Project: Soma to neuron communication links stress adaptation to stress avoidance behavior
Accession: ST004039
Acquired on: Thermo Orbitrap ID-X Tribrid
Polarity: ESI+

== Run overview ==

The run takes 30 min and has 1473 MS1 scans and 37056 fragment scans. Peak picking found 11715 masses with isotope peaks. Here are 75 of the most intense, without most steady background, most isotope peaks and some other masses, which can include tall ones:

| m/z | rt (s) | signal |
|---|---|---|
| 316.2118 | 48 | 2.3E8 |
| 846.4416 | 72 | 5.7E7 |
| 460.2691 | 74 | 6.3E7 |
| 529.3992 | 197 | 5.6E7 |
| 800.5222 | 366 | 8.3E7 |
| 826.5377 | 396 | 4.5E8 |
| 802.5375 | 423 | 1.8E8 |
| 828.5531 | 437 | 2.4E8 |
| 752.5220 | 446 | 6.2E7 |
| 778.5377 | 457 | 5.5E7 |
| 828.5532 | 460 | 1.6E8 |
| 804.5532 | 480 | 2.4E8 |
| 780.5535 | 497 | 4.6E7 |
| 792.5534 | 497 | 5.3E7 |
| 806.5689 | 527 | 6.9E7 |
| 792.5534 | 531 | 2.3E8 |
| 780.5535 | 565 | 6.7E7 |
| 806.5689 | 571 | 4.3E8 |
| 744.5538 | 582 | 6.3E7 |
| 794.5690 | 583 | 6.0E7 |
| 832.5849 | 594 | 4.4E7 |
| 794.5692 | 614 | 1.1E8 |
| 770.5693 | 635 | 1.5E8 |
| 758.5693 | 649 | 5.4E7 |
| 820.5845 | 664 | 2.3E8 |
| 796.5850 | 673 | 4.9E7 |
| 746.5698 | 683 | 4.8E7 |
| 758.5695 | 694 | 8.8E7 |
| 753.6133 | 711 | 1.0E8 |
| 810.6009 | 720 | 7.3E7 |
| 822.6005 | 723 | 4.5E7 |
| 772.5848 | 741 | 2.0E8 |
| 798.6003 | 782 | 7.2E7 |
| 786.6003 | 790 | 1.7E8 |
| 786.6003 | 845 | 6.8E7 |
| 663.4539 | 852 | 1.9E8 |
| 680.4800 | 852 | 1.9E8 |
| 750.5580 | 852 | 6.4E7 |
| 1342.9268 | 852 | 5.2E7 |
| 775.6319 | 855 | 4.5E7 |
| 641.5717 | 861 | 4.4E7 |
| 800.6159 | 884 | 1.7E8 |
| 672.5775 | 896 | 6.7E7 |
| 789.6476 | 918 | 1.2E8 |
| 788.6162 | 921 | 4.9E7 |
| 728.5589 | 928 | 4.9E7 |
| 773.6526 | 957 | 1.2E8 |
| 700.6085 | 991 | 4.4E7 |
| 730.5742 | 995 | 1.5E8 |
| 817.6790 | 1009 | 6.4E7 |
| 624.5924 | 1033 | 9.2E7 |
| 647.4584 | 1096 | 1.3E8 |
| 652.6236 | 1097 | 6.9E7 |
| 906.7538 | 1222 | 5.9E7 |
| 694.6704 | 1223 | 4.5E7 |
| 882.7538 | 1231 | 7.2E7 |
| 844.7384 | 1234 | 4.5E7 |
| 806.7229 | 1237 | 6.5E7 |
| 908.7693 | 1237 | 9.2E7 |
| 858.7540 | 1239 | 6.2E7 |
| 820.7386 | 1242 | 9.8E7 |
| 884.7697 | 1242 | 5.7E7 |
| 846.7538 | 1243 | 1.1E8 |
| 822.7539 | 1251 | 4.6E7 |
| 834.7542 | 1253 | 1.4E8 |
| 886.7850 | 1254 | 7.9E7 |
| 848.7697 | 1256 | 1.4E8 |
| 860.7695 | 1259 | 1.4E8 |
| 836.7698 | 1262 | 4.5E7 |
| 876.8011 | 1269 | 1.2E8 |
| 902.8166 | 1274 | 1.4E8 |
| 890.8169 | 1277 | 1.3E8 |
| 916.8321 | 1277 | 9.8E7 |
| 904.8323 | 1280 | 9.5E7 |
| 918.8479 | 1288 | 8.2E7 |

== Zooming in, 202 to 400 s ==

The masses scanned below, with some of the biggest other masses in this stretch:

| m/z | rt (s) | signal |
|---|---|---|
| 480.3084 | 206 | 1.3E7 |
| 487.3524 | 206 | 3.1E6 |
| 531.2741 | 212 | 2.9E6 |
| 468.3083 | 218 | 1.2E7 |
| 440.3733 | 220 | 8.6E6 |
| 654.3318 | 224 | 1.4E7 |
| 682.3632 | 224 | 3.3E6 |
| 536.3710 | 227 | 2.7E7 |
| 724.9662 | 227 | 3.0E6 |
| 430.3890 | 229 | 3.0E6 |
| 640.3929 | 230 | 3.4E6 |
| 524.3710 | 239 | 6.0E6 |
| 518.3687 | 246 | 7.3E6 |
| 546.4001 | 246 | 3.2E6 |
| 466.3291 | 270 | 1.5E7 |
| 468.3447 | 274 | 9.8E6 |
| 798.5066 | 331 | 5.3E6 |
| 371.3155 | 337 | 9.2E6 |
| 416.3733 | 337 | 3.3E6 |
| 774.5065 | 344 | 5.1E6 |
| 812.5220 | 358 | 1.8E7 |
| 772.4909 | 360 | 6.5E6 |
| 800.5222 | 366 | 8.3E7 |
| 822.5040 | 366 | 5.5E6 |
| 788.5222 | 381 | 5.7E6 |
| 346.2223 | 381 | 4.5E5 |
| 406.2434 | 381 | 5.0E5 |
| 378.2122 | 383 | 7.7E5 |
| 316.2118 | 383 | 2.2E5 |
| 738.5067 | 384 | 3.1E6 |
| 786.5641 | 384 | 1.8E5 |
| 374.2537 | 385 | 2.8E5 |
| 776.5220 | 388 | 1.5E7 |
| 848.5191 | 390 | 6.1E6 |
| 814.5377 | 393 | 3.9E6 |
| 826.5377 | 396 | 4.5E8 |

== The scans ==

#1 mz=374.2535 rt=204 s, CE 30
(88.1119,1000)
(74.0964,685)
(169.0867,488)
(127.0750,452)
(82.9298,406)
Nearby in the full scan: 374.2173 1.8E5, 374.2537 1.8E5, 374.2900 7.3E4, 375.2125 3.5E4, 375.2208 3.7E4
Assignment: Tentative composition C19H36NO6+. A better scan would help confirm this. Estimated probability 0.88. The spectrum may be mixed.
Peaks:
- 127.0750 = C7H11O2+
- 88.1119 = C5H14N+
- 74.0964 = C4H12N+

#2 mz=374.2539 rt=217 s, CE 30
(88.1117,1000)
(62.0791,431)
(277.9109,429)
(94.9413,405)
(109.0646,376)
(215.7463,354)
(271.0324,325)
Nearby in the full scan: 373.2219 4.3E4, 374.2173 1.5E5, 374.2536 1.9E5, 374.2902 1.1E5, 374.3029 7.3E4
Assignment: Tentative composition C19H36NO6+. A better scan would help confirm this. The spectrum may be mixed.

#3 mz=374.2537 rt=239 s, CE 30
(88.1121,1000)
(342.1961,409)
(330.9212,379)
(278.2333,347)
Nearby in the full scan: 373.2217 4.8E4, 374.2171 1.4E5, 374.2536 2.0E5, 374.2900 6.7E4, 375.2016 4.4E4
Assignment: Tentative composition C19H36NO6+. The spectrum may be mixed.

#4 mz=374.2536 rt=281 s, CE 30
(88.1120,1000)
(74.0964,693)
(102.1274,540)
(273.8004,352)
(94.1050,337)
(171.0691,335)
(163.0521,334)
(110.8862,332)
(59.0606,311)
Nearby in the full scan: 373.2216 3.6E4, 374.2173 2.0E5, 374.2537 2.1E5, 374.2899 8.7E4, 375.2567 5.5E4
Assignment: Tentative composition C19H36NO6+. A better scan would help confirm this. Estimated probability 0.86. The spectrum may be mixed.
Peaks:
- 102.1274 = C6H16N+
- 88.1120 = C5H14N+
- 74.0964 = C4H12N+

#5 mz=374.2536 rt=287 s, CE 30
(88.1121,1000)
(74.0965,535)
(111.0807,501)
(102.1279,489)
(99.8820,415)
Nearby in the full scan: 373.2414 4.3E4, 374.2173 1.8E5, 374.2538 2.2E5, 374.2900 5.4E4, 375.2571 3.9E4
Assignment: Tentative composition C19H36NO6+. Estimated probability 0.89. The spectrum may be mixed.
Peaks:
- 111.0807 = C7H11O+
- 102.1279 = C6H16N+
- 88.1121 = C5H14N+
- 74.0965 = C4H12N+

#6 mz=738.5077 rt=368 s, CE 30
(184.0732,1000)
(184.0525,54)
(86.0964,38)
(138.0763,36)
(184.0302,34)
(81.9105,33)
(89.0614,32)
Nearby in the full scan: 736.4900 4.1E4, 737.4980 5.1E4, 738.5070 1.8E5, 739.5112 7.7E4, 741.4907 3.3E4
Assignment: The ion is C41H73NO8P+. Estimated probability 0.99.
Peaks:
- 184.0732 = C5H15NO4P+

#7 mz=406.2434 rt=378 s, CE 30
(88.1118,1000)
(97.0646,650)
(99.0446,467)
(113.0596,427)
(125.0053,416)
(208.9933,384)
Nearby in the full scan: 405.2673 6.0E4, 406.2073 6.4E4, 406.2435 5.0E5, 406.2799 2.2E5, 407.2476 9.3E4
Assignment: Tentative composition C19H36NO8+. A better scan would help confirm this. Estimated probability 0.87.
Peaks:
- 113.0596 = C6H9O2+
- 99.0446 = C5H7O2+
- 97.0646 = C6H9O+
- 88.1118 = C5H14N+

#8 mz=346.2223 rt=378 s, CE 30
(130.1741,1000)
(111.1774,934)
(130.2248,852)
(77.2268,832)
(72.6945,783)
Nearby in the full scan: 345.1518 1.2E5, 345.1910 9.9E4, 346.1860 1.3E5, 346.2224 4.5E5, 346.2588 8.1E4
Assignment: Tentative composition C17H32NO6+. A better scan would help confirm this. Some main peaks are unassigned, so the spectrum may be mixed.

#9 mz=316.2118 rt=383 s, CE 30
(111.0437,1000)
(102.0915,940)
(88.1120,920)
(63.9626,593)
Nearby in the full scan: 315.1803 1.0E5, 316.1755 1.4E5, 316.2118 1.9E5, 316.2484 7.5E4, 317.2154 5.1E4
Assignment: The ion is C16H30NO5+. Estimated probability 0.90.
Peaks:
- 111.0437 = C6H7O2+
- 102.0915 = C5H12NO+
- 88.1120 = C5H14N+

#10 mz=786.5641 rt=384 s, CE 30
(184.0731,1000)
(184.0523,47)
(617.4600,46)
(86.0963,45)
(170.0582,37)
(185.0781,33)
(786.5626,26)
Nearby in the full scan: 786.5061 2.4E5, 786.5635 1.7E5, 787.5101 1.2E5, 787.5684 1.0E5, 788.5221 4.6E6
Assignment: Tentative composition C43H81NO9P+.
Peaks:
- 786.5626 = C43H81NO9P+ precursor
- 184.0731 = C5H15NO4P+
- 86.0963 = C5H12N+

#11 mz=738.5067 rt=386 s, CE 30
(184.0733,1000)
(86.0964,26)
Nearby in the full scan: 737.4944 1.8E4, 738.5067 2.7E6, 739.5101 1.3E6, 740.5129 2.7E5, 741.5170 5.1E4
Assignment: Ion C41H73NO8P+, likely [M+H]+ of C41H72NO8P; structure open. Estimated probability 0.99. Class: Glycerophospholipids.
Peaks:
- 184.0733 = C5H15NO4P+

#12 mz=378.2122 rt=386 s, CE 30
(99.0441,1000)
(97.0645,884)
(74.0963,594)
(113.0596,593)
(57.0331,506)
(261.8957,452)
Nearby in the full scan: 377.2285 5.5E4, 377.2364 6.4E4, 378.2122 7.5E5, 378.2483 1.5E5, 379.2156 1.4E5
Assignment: The ion is C17H32NO8+. Estimated probability 0.98.
Peaks:
- 113.0596 = C6H9O2+
- 99.0441 = C5H7O2+
- 97.0645 = C6H9O+
- 57.0331 = C3H5O+

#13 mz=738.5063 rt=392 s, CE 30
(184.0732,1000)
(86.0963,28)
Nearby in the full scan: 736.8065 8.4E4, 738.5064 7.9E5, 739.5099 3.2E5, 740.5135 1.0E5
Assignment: Ion C41H73NO8P+, likely [M+H]+ of C41H72NO8P; structure open. Estimated probability 0.99. Class: Glycerophospholipids.
Peaks:
- 184.0732 = C5H15NO4P+

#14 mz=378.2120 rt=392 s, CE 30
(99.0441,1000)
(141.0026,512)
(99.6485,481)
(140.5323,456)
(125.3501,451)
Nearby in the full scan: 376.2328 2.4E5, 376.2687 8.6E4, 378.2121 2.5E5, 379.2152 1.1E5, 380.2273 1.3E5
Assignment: Tentative composition C17H32NO8+. A better scan would help confirm this. Estimated probability 0.89.
Peaks:
- 99.0441 = C5H7O2+
Possible structures for C17H28O8 [M+NH4]+ (probability):
- 15% C(OCC(COCC1CO1)(COCC1CO1)COCC1CO1)C1CO1
- 85% none of these

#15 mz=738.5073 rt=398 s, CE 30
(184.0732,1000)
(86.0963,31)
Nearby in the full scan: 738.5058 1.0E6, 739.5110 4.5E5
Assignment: The ion is C41H73NO8P+. Estimated probability 0.99.
Peaks:
- 184.0732 = C5H15NO4P+

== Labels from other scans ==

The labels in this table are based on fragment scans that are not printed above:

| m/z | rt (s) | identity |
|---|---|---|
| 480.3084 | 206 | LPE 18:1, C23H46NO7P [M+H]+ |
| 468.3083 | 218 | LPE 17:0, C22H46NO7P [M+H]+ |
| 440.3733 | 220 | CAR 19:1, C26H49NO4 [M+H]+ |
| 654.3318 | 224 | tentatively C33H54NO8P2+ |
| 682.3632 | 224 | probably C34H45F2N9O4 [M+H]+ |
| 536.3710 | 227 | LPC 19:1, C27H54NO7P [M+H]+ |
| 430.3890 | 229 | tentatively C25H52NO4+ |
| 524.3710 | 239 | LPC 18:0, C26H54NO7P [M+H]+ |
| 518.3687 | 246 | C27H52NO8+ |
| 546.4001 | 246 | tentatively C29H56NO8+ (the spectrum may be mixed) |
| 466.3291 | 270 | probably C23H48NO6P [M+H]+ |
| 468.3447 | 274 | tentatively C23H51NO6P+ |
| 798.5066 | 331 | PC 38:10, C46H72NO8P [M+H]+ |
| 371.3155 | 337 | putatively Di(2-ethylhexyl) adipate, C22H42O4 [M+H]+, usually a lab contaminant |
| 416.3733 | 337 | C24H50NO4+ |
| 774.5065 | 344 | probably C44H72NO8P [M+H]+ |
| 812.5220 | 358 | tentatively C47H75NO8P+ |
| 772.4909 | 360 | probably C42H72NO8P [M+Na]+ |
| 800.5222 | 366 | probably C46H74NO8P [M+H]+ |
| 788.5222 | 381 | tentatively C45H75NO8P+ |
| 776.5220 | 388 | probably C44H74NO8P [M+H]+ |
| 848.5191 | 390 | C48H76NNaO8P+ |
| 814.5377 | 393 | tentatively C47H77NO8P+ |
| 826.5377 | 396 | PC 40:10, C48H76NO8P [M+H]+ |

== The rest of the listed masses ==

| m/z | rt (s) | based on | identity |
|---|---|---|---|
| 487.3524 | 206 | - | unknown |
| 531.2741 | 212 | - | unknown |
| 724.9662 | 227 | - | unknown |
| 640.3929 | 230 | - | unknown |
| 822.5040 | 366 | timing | probably [M+Na]+ of the molecule that gives 800.5222 (C46H74NO8P) |
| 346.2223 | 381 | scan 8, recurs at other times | tentatively C17H32NO6+ (the spectrum may be mixed) (perhaps background, or a peak's tail) |
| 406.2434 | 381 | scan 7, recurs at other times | tentatively C19H36NO8+ (perhaps background, or a peak's tail) |
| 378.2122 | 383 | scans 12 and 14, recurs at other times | C17H32NO8+ (perhaps background, or a peak's tail) |
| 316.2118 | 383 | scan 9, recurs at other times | C16H30NO5+ (perhaps background, or a peak's tail) |
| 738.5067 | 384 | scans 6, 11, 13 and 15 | probably C41H72NO8P [M+H]+ |
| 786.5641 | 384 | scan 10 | tentatively C43H81NO9P+ |
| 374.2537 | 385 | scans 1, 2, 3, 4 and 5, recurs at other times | tentatively C19H36NO6+ (the spectrum may be mixed) (perhaps background, or a peak's tail) |

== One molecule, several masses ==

- At 366 s, 2 masses probably come from one molecule, C46H74NO8P: 800.5222 [M+H]+ and 822.5040 [M+Na]+.